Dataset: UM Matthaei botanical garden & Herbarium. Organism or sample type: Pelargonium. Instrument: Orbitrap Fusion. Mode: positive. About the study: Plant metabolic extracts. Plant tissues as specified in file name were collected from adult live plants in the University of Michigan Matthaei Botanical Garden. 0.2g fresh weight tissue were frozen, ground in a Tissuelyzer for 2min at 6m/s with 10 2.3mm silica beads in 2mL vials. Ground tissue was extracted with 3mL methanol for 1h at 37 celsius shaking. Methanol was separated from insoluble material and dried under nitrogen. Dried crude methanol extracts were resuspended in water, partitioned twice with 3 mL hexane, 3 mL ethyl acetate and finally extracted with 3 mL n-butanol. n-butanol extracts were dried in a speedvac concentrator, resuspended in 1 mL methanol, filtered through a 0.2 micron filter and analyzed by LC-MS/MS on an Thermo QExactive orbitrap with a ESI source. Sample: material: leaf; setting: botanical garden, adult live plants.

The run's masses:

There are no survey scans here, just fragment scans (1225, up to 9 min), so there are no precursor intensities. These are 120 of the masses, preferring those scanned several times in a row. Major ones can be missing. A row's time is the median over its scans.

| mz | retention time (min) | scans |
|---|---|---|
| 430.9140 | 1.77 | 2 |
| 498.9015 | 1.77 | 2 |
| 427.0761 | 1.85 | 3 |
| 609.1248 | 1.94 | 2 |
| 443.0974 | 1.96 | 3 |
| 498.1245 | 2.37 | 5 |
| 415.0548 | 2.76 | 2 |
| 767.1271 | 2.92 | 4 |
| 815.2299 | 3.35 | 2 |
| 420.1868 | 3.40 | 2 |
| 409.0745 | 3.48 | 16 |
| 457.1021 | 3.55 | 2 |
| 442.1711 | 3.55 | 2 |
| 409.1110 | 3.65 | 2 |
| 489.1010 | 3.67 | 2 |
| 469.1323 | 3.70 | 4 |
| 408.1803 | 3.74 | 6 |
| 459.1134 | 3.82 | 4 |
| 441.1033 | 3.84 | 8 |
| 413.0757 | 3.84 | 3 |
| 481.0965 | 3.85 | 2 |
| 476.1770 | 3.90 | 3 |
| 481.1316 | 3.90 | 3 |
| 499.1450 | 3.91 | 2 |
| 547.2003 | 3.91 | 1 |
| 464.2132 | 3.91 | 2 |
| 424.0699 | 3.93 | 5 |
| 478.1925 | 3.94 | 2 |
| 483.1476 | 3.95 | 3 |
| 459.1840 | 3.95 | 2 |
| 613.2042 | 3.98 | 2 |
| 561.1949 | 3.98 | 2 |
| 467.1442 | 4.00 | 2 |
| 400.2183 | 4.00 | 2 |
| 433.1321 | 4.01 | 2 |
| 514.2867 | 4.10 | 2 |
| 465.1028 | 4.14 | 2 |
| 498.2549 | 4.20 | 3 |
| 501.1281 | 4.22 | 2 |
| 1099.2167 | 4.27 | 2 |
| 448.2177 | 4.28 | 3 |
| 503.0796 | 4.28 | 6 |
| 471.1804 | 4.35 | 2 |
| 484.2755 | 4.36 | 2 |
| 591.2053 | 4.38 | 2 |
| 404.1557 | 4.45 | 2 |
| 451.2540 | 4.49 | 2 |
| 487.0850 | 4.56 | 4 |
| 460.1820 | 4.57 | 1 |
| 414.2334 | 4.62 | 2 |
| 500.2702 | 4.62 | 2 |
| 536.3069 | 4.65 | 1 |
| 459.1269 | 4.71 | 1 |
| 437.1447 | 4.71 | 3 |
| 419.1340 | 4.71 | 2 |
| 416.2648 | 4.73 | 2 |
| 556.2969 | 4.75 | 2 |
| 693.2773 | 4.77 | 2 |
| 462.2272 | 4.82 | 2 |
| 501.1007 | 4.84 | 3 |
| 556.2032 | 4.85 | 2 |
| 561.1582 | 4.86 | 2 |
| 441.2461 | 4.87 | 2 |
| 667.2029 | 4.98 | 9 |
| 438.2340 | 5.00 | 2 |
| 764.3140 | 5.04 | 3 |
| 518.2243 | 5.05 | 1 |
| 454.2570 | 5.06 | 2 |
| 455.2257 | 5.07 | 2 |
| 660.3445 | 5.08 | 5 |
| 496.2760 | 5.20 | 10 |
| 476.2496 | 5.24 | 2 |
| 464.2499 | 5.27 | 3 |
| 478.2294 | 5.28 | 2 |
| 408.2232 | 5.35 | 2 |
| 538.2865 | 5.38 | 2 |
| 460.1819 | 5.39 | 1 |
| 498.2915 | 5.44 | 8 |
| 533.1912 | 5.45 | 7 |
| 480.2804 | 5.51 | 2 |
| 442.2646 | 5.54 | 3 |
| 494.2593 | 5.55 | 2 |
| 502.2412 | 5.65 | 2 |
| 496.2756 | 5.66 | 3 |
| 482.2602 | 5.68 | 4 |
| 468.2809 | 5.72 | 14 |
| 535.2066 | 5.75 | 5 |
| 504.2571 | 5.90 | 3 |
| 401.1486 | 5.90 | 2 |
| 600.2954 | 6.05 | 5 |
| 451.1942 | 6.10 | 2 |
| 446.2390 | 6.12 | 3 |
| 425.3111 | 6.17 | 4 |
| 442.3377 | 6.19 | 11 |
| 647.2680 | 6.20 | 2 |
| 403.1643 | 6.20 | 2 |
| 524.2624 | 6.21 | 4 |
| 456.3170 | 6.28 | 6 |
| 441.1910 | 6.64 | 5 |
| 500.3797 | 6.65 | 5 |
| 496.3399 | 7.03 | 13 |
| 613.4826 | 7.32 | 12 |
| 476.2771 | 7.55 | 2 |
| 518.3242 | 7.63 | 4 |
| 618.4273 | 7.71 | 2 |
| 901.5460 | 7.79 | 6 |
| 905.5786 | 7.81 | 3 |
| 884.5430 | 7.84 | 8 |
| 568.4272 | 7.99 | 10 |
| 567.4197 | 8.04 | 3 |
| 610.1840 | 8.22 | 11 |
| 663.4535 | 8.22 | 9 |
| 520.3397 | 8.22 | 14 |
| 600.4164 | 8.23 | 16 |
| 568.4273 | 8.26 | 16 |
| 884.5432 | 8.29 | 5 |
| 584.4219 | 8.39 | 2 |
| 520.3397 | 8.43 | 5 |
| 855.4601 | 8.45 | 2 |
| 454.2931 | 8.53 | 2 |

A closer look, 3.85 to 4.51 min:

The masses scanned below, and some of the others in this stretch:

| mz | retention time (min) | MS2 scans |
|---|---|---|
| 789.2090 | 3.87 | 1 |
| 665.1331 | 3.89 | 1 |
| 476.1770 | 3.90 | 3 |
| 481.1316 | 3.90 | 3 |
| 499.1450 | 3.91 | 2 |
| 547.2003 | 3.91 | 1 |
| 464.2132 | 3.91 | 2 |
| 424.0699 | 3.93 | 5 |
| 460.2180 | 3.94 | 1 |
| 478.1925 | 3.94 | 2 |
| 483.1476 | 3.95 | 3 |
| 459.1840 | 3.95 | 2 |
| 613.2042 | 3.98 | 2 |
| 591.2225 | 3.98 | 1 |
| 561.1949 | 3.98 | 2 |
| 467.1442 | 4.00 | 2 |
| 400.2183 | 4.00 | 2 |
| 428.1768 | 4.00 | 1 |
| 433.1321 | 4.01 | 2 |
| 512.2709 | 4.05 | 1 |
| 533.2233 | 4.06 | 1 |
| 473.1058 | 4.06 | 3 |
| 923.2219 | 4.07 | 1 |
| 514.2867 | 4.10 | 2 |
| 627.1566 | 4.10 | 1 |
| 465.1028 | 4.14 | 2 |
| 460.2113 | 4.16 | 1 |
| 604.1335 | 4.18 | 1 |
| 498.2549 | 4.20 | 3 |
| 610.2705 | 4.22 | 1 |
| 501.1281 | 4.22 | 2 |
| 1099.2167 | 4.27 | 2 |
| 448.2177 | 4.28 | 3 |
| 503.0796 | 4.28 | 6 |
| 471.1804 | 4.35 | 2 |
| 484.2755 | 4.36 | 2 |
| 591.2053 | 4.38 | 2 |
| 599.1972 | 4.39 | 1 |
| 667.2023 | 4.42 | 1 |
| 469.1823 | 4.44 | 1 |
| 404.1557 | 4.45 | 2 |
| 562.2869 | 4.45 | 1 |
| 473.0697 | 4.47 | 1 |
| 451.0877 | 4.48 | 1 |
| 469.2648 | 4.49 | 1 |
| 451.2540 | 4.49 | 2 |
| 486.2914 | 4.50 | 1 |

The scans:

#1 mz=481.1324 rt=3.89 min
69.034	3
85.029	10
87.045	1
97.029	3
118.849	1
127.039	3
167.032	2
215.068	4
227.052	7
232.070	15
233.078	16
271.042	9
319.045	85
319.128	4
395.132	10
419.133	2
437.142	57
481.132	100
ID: Mass differences fit CO2 to 437.142, C3H2O3 to 395.132. Small ions: 85.029 C4H5O2+. Formula: undetermined. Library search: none.

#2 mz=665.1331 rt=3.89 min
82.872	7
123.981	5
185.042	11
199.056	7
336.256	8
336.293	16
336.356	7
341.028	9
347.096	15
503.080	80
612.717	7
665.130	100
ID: Ion formula C27H30NaO18+; adduct and structure open. Estimated probability 0.97. Likely class: Flavonoids.
Candidates for C27H30O18 [M+Na]+, with the chance of each: Myricetin 3,3'-digalactoside, O=c1c(OC2OC(CO)C(O)C(O)C2O)c(-c2cc(O)c(O)c(OC3OC(CO)C(O)C(O)C3O)c2)oc2cc(O)cc(O)c12 (0.14); Complanatoside A, O=c1c(OC2OC(CO)C(O)C(O)C2O)c(-c2cc(O)c(OC3OC(CO)C(O)C(O)C3O)c(O)c2)oc2cc(O)cc(O)c12 (0.06); O=c1c(OC2OC(CO)C(O)C(O)C2O)c(-c2ccc(O)c(O)c2)oc2c(OC3OC(CO)C(O)C(O)C3O)c(O)cc(O)c12 (0.04); O=c1c(OC2OC(CO)C(O)C(O)C2O)c(-c2cc(O)c(O)c(O)c2)oc2cc(OC3OC(CO)C(O)C(O)C3O)cc(O)c12 (0.04); other (0.72)
Assigned peaks: 185.042 C6H10NaO5+; 341.028 C15H10NaO8+; 347.096 C12H20NaO10+; 503.080 C21H20NaO13+ (C6H10O5 lost); 665.130 C27H30NaO18+ precursor

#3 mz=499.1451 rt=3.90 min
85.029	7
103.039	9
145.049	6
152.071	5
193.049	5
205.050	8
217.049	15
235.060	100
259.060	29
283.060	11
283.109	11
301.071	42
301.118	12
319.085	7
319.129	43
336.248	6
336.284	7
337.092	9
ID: Ion C22H27O13+, likely [M+H]+ of C22H26O13; structure open. Estimated probability 0.83.
Assigned peaks: 85.029 C4H5O2+; 103.039 C4H7O3+; 145.049 C6H9O4+; 193.049 C10H9O4+; 205.050 C11H9O4+; 217.049 C12H9O4+; 235.060 C12H11O5+; 259.060 C14H11O5+; 301.071 C16H13O6+ (C6H14O7 lost); 337.092 C16H17O8+ (C6H10O5 lost)

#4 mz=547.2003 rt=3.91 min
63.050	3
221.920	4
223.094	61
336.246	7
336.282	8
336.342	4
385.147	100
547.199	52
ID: Ion formula C22H36NaO14+; adduct and structure open. Estimated probability 0.91.
Assigned peaks: 223.094 C10H16NaO4+; 385.147 C16H26NaO9+ (C6H10O5 lost); 547.199 C22H36NaO14+ precursor

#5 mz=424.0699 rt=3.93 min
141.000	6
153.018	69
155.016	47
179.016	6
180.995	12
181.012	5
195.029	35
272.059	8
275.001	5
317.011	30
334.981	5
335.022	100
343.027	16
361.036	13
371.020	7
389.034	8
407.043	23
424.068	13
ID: Best ion formula, uncertain: C18H18NO9S+. This scan alone may not settle the call. Estimated probability 0.89.
Assigned peaks: 141.000 C6H5O2S+; 153.018 C7H5O4+; 155.016 C7H7O2S+; 179.016 C9H7O2S+; 180.995 C8H5O3S+; 195.029 C9H7O5+; 272.059 C11H14NO5S+ (C7H4O4 lost); 275.001 C13H7O5S+ (C5H11NO4 lost); 317.011 C15H9O6S+ (C3H9NO3 lost); 335.022 C15H11O7S+ (C3H7NO2 lost); 343.027 C17H11O6S+; 389.034 C18H13O8S+ (H2O + NH3 lost); 407.043 C18H15O9S+ (NH3 lost); 424.068 C18H18NO9S+ precursor

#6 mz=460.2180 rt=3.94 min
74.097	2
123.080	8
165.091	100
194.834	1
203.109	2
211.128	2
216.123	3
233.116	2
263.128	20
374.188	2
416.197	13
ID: Best ion formula, uncertain: C21H34NO10+. Estimated probability 0.66.
Assigned peaks: 123.080 C8H11O+; 165.091 C10H13O2+; 263.128 C15H19O4+ (C6H15NO6 lost)

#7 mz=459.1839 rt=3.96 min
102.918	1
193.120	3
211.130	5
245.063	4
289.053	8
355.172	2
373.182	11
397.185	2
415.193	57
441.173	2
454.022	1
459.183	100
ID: Ion C19H32NaO11+, likely [M+Na]+ of C19H32O11; structure open. Estimated probability 0.87.
Assigned peaks: 193.120 C10H18NaO2+; 211.130 C10H20NaO3+; 245.063 C8H14NaO7+; 289.053 C9H14NaO9+ (C10H18O2 lost); 415.193 C18H32NaO9+ (CO2 lost); 459.183 C19H32NaO11+ precursor

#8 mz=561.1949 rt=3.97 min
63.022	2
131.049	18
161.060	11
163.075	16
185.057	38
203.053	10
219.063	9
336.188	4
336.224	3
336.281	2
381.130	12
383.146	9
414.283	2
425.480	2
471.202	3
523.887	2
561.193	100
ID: [M+Na]+ of C26H34O12; a weak lead is COc1cc(C(O)C(CO)Oc2ccc(C=CCOC3OC(CO)C(O)C(O)C3O)cc2OC)ccc1O or something close to it. Estimated probability 0.51.
Candidates for C26H34O12 [M+Na]+, with the chance of each: COc1cc(C(O)C(CO)Oc2ccc(C=CCOC3OC(CO)C(O)C(O)C3O)cc2OC)ccc1O (0.14); COc1cc(C(OC2OC(CO)C(O)C(O)C2O)C(CO)Oc2ccc(C=CCO)cc2OC)ccc1O (0.05); other (0.81)
Assigned peaks: 131.049 C9H7O+; 161.060 C10H9O2+; 163.075 C10H11O2+; 185.057 C10H10NaO2+; 203.053 C6H12NaO6+; 219.063 C10H12NaO4+; 381.130 C20H22NaO6+ (C6H12O6 lost); 383.146 C20H24NaO6+ (C6H10O6 lost); 561.193 C26H34NaO12+ precursor

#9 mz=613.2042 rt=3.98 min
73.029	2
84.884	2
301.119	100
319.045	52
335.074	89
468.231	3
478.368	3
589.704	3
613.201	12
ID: Best ion formula, uncertain: C28H35O15+. What was isolated is the M+2 isotope of that ion.

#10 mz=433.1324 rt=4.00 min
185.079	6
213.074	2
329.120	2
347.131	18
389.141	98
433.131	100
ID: Ion C16H26NaO12+, likely [M+Na]+ of C16H26O12; structure open. Estimated probability 0.97.
Assigned peaks: 185.079 C7H14NaO4+; 347.131 C13H24NaO9+ (C3H2O3 lost); 389.141 C15H26NaO10+ (CO2 lost); 433.131 C16H26NaO12+ precursor

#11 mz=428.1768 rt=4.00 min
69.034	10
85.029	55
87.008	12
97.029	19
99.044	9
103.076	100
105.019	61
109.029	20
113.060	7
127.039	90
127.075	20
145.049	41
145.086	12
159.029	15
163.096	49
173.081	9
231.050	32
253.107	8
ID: Comes out with scan 10, and the two masses fit one molecule, C16H26O12, as [M+Na]+ there and [M+NH4]+ here. The ion is then C16H30NO12+.
Assigned peaks: 69.034 C4H5O+; 85.029 C4H5O2+; 87.008 C3H3O3+; 97.029 C5H5O2+; 99.044 C5H7O2+; 103.076 C5H11O2+; 105.019 C3H5O4+; 109.029 C6H5O2+; 113.060 C6H9O2+; 127.039 C6H7O3+; 127.075 C7H11O2+; 145.049 C6H9O4+; 145.086 C7H13O3+; 159.029 C6H7O5+; 163.096 C7H15O4+; 173.081 C8H13O4+; 231.050 C9H11O7+; 253.107 C13H17O5+

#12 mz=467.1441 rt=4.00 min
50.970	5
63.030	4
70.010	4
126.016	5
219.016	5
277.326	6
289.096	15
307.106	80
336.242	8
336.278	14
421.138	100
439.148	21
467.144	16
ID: Likely metal adduct ion. Estimated probability 0.72.

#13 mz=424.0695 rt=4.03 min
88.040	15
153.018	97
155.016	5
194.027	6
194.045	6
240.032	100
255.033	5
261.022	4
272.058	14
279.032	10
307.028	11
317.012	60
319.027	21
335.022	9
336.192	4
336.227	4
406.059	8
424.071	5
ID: Ion C18H18NO9S+, likely [M+H]+ of C18H17NO9S; structure open. Estimated probability 0.96.
Candidates for C18H17NO9S [M+H]+, with the chance of each: NC(CSc1c(C2Oc3cc(O)cc(O)c3C(=O)C2O)ccc(O)c1O)C(=O)O (in silico) (0.11); NC(CSc1cc(C2Oc3cc(O)cc(O)c3C(=O)C2O)cc(O)c1O)C(=O)O (in silico) (0.03); other (0.86)
Assigned peaks: 88.040 C3H6NO2+; 153.018 C7H5O4+; 155.016 C7H7O2S+; 194.027 C9H8NO2S+; 194.045 C9H8NO4+; 240.032 C10H10NO4S+ (C8H8O5 lost); 255.033 C11H11O5S+ (C7H7NO4 lost); 261.022 C13H9O4S+ (C5H9NO5 lost); 279.032 C13H11O5S+ (C5H7NO4 lost); 307.028 C14H11O6S+ (C4H7NO3 lost); 317.012 C15H9O6S+ (C3H9NO3 lost); 319.027 C15H11O6S+ (C3H7NO3 lost); 335.022 C15H11O7S+ (C3H7NO2 lost); 406.059 C18H16NO8S+ (H2O lost); 424.071 C18H18NO9S+ precursor

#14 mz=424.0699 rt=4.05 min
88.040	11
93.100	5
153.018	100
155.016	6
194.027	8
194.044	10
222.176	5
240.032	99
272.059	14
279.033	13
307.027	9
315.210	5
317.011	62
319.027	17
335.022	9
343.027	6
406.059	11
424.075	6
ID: Ion C18H18NO9S+, likely [M+H]+ of C18H17NO9S; structure open. Estimated probability 0.95.
Candidates for C18H17NO9S [M+H]+, with the chance of each: NC(CSc1c(C2Oc3cc(O)cc(O)c3C(=O)C2O)ccc(O)c1O)C(=O)O (in silico) (0.11); NC(CSc1cc(C2Oc3cc(O)cc(O)c3C(=O)C2O)cc(O)c1O)C(=O)O (in silico) (0.03); other (0.86)
Assigned peaks: 88.040 C3H6NO2+; 153.018 C7H5O4+; 155.016 C7H7O2S+; 194.027 C9H8NO2S+; 194.044 C9H8NO4+; 240.032 C10H10NO4S+ (C8H8O5 lost); 272.059 C11H14NO5S+ (C7H4O4 lost); 279.033 C13H11O5S+ (C5H7NO4 lost); 307.027 C14H11O6S+ (C4H7NO3 lost); 317.011 C15H9O6S+ (C3H9NO3 lost); 319.027 C15H11O6S+ (C3H7NO3 lost); 335.022 C15H11O7S+ (C3H7NO2 lost); 343.027 C17H11O6S+; 406.059 C18H16NO8S+ (H2O lost); 424.075 C18H18NO9S+ precursor

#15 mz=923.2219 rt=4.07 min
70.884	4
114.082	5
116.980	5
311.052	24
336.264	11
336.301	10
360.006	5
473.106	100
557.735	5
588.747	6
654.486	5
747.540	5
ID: Best ion formula, uncertain: C42H44NaO22+. Estimated probability 0.89.
Assigned peaks: 311.052 C15H12NaO6+; 473.106 C21H22NaO11+

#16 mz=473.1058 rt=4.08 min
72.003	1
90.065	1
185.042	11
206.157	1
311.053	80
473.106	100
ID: Ion formula C21H22NaO11+; adduct and structure open. Estimated probability 0.95.
Candidates for C21H22O11 [M+Na]+, with the chance of each: Hovetrichoside C, O=C1c2c(OC3OC(CO)C(O)C(O)C3O)cc(O)cc2OC1(O)Cc1ccc(O)cc1 (0.28); Maesopsin 6-glucopyranoside, O=C1c2c(O)cc(OC3OC(CO)C(O)C(O)C3O)cc2OC1(O)Cc1ccc(O)cc1 (0.08); other (0.64)
Assigned peaks: 185.042 C6H10NaO5+; 311.053 C15H12NaO6+ (C6H10O5 lost); 473.106 C21H22NaO11+ precursor

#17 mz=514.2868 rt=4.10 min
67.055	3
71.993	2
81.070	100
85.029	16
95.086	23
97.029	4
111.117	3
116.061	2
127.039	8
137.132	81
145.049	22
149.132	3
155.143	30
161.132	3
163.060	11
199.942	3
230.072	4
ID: Ion C22H44NO12+, likely [M+NH4]+ of C22H40O12; structure open. Estimated probability 0.98.
Assigned peaks: 81.070 C6H9+; 85.029 C4H5O2+; 95.086 C7H11+; 97.029 C5H5O2+; 127.039 C6H7O3+; 137.132 C10H17+; 145.049 C6H9O4+; 155.143 C10H19O+; 163.060 C6H11O5+

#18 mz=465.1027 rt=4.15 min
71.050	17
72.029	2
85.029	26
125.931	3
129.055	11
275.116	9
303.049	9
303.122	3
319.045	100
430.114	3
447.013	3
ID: Neutral formula C21H20O12 ([M+H]+); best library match Myricitrin, SMILES CC1OC(Oc2c(-c3cc(O)c(O)c(O)c3)oc3cc(O)cc(O)c3c2=O)C(O)C(O)C1O. Regioisomers cannot be ruled out by MS2. (Phenylpropanoids and polyketides / Flavonoids).
Assigned peaks: 71.050 C4H7O+; 85.029 C4H5O2+; 129.055 C6H9O3+; 303.049 C15H11O7+ (C6H10O5 lost); 319.045 C15H11O8+ (C6H10O4 lost)

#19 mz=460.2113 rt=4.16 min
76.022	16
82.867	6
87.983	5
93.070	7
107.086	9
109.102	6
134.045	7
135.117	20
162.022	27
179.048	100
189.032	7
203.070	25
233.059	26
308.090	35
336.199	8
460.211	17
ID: Ion C20H34N3O7S+, likely [M+H]+ of C20H33N3O7S; structure open. Estimated probability 0.72. Likely class: Carboxylic acids and derivatives.
Candidates for C20H35N3O8S [M+H-H2O]+, with the chance of each: CCCCCCC(O)C(CC=O)SCC(NC(=O)CCC(N)C(=O)O)C(=O)NCC(=O)O (0.13); other (0.87)
Assigned peaks: 76.022 C2H6NS+; 93.070 C7H9+; 107.086 C8H11+; 109.102 C8H13+; 134.045 C4H8NO4+; 135.117 C10H15+; 179.048 C5H11N2O3S+; 203.070 C12H11O3+; 308.090 C10H18N3O6S+ (C10H16O lost); 336.199 C19H30NO2S+ (CH4N2O5 lost); 460.211 C20H34N3O7S+ precursor

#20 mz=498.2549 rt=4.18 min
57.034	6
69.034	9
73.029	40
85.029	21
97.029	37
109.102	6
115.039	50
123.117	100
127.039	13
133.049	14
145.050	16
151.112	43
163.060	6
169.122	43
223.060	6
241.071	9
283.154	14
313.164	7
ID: Ion C21H40NO12+, likely [M+NH4]+ of C21H36O12; structure open. Estimated probability 0.99.
Assigned peaks: 57.034 C3H5O+; 69.034 C4H5O+; 73.029 C3H5O2+; 85.029 C4H5O2+; 97.029 C5H5O2+; 109.102 C8H13+; 115.039 C5H7O3+; 123.117 C9H15+; 127.039 C6H7O3+; 133.049 C5H9O4+; 145.050 C6H9O4+; 151.112 C10H15O+; 163.060 C6H11O5+; 169.122 C10H17O2+; 223.060 C11H11O5+; 241.071 C11H13O6+

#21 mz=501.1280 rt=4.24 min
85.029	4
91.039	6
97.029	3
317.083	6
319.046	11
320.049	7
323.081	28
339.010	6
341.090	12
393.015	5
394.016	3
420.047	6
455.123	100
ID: Mass differences fit CH2O2 to 455.123. Small ions: 91.039 C3H7O3+. Tentative formulas, best first: C19H25N4O10S+ 0.29. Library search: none.

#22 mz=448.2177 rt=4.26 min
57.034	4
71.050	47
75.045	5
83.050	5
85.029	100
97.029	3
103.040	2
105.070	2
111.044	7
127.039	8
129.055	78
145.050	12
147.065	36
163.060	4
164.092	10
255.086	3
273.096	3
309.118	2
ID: [M+NH4]+ of C20H30O10; a weak lead is CC1OC(OC2C(O)C(CO)OC(OCCc3ccccc3)C2O)C(O)C(O)C1O or something close to it. Estimated probability 0.52. Likely class: Organooxygen compounds.
Assigned peaks: 57.034 C3H5O+; 71.050 C4H7O+; 75.045 C3H7O2+; 83.050 C5H7O+; 85.029 C4H5O2+; 111.044 C6H7O2+; 127.039 C6H7O3+; 129.055 C6H9O3+; 145.050 C6H9O4+; 147.065 C6H11O4+; 163.060 C6H11O5+; 164.092 C6H14NO4+

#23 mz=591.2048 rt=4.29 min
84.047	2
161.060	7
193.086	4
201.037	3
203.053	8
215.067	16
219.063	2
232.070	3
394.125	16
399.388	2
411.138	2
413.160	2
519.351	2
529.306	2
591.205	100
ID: Ion C27H36NaO13+, likely [M+Na]+ of C27H36O13; structure open. Estimated probability 0.97. Likely class: Lignan glycosides.
Candidates for C27H36O13 [M+Na]+, with the chance of each: COc1cc(C(O)C(CO)Oc2c(OC)cc(C=CCOC3OC(CO)C(O)C(O)C3O)cc2OC)ccc1O (0.17); other (0.83)
Assigned peaks: 161.060 C10H9O2+; 193.086 C11H13O3+; 201.037 C6H10NaO6+; 203.053 C6H12NaO6+; 215.067 C11H12NaO3+; 219.063 C10H12NaO4+; 232.070 C11H13NaO4+•; 591.205 C27H36NaO13+ precursor

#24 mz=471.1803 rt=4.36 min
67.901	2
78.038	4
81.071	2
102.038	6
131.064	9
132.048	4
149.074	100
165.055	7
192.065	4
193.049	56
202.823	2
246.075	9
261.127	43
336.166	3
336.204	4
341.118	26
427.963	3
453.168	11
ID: Tentative formulas, best first: C21H31N2O8S+ 0.31. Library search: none.

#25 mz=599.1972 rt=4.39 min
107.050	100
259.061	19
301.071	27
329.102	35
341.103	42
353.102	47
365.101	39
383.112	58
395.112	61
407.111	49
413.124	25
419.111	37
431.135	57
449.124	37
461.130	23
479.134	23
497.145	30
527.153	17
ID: Likely Phloretin + C-Hex, C-Hex, O=C(CCc1ccc(O)cc1)c1c(O)c(C2OC(CO)C(O)C(O)C2O)c(O)c(C2OC(CO)C(O)C(O)C2O)c1O (C27H34O15, [M+H]+). Estimated probability 0.74. Likely class: Linear 1,3-diarylpropanoids.
Candidates for C27H34O15 [M+H]+, with the chance of each: Phloretin + C-Hex, C-Hex, O=C(CCc1ccc(O)cc1)c1c(O)c(C2OC(CO)C(O)C(O)C2O)c(O)c(C2OC(CO)C(O)C(O)C2O)c1O (0.74); O=C(CCc1cc(C2OC(CO)C(O)C(O)C2O)c(O)c(C2OC(CO)C(O)C(O)C2O)c1)c1c(O)cc(O)cc1O (0.04); other (0.22)
Assigned peaks: 107.050 C7H7O+ hydroxybenzyl; 259.061 C14H11O5+; 301.071 C16H13O6+; 329.102 C18H17O6+; 341.103 C19H17O6+; 431.135 C22H23O9+ (C5H12O6 lost); 449.124 C25H21O8+; 461.130 C19H25O13+ (C8H10O2 lost); 479.134 C26H23O9+; 497.145 C26H25O10+

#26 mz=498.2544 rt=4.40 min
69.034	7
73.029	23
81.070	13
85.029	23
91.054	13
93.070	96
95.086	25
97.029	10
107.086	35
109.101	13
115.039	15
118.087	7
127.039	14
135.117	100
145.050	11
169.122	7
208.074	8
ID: Ion C21H40NO12+, likely [M+NH4]+ of C21H36O12; structure open. Estimated probability 0.96.
Assigned peaks: 69.034 C4H5O+; 73.029 C3H5O2+; 81.070 C6H9+; 85.029 C4H5O2+; 91.054 C7H7+; 93.070 C7H9+; 95.086 C7H11+; 97.029 C5H5O2+; 107.086 C8H11+; 109.101 C8H13+; 115.039 C5H7O3+; 127.039 C6H7O3+; 135.117 C10H15+; 145.050 C6H9O4+; 169.122 C10H17O2+

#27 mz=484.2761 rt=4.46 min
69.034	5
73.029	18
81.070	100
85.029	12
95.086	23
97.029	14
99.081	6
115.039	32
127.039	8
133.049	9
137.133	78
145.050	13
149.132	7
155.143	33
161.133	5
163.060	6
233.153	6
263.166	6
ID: Ion C21H42NO11+, likely [M+NH4]+ of C21H38O11; structure open. Estimated probability 0.97.
Assigned peaks: 69.034 C4H5O+; 73.029 C3H5O2+; 81.070 C6H9+; 85.029 C4H5O2+; 95.086 C7H11+; 97.029 C5H5O2+; 99.081 C6H11O+; 115.039 C5H7O3+; 127.039 C6H7O3+; 133.049 C5H9O4+; 137.133 C10H17+; 145.050 C6H9O4+; 149.132 C11H17+; 155.143 C10H19O+; 161.133 C12H17+; 163.060 C6H11O5+; 263.166 C16H23O3+

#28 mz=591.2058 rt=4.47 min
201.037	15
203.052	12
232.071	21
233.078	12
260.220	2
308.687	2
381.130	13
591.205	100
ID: Ion C27H36NaO13+, likely [M+Na]+ of C27H36O13; structure open. Estimated probability 0.94.
Candidates for C27H36O13 [M+Na]+, with the chance of each: Guaiacylglycerol beta-sinapyl ether 7-O-glucoside, COc1cc(C(OC2OC(CO)C(O)C(O)C2O)C(CO)Oc2c(OC)cc(C=CCO)cc2OC)ccc1O (0.46); COc1cc(C=CCO)ccc1OC(CO)C(OC1OC(CO)C(O)C(O)C1O)c1cc(OC)c(O)c(OC)c1 (0.13); Citrusin B, COc1cc(C(O)C(CO)Oc2c(OC)cc(C=CCO)cc2OC)ccc1OC1OC(CO)C(O)C(O)C1O (0.06); other (0.35)
Assigned peaks: 201.037 C6H10NaO6+; 232.071 C11H13NaO4+•; 233.078 C11H14NaO4+; 591.205 C27H36NaO13+ precursor

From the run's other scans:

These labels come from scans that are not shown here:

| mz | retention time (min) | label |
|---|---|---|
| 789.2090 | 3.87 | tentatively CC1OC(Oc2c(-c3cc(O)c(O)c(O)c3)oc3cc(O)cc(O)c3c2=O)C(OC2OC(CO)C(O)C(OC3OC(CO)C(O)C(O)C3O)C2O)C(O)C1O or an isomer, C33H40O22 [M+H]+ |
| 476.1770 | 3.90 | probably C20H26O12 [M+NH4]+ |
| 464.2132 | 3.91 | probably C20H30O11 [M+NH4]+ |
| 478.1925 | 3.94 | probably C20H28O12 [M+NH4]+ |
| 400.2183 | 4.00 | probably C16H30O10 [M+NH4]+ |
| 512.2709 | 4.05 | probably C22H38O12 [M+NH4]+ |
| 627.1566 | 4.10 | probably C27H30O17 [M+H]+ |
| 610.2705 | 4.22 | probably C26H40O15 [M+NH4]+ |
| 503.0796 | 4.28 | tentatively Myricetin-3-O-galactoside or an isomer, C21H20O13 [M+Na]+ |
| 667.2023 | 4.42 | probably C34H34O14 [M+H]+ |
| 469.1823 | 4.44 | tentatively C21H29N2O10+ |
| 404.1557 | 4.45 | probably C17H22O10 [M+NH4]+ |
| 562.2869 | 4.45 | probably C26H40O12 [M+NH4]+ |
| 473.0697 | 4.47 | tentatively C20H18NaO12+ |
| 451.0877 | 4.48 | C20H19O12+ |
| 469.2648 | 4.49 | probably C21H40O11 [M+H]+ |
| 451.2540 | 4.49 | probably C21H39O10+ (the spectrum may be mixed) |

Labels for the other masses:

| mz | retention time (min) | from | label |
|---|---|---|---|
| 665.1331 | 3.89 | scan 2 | C27H30NaO18+ |
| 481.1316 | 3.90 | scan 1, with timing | probably [M+Na]+ of the molecule that gives 476.1770 (C20H26O12) |
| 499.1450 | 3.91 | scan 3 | probably C22H26O13 [M+H]+ |
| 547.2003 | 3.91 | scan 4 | C22H36NaO14+ |
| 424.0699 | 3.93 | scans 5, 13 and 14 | probably C18H17NO9S [M+H]+ |
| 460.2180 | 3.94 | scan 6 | tentatively C21H34NO10+ |
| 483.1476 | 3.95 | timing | probably [M+Na]+ of the molecule that gives 478.1925 (C20H28O12) |
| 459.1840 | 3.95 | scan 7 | probably C19H32O11 [M+Na]+ |
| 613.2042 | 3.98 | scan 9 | perhaps an isotope peak of C28H35O15+ |
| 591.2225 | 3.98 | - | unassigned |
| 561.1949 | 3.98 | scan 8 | tentatively COc1cc(C(O)C(CO)Oc2ccc(C=CCOC3OC(CO)C(O)C(O)C3O)cc2OC)ccc1O or an isomer, C26H34O12 [M+Na]+ |
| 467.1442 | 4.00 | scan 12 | probably a metal adduct ion |
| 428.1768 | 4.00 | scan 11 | probably C16H26O12 [M+NH4]+ |
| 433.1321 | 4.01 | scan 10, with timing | probably [M+Na]+ of the molecule that gives 428.1768 (C16H26O12) |
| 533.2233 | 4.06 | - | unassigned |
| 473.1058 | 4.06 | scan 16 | C21H22NaO11+ |
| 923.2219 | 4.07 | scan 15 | tentatively C42H44NaO22+ |
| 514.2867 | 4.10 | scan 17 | probably C22H40O12 [M+NH4]+ |
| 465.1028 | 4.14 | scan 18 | putatively Myricitrin or an isomer, C21H20O12 [M+H]+ |
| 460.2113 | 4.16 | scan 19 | probably C20H33N3O7S [M+H]+ |
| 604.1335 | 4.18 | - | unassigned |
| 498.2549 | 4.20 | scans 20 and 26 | probably C21H36O12 [M+NH4]+ |
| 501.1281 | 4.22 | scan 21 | unassigned |
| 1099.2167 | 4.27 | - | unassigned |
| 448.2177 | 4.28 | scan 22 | tentatively CC1OC(OC2C(O)C(CO)OC(OCCc3ccccc3)C2O)C(O)C(O)C1O or an isomer, C20H30O10 [M+NH4]+ |
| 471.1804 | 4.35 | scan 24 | unassigned |
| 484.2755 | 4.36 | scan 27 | probably C21H38O11 [M+NH4]+ |
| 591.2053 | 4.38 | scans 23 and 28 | probably C27H36O13 [M+Na]+ |
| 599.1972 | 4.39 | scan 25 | likely Phloretin + C-Hex, C-Hex, C27H34O15 [M+H]+ |
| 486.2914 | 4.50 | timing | probably [M+NH4]+ of the molecule that gives 469.2648 (C21H40O11) |

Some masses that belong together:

- At 3.90 min, 2 masses probably come from one molecule, C20H26O12: 476.1770 [M+NH4]+ and 481.1316 [M+Na]+.
- At 3.94 min, 2 masses probably come from one molecule, C20H28O12: 478.1925 [M+NH4]+ and 483.1476 [M+Na]+.
- At 4.00 min, 2 masses probably come from one molecule, C16H26O12: 428.1768 [M+NH4]+ and 433.1321 [M+Na]+.
- At 4.49 min, 2 masses probably come from one molecule, C21H40O11: 469.2648 [M+H]+ and 486.2914 [M+NH4]+.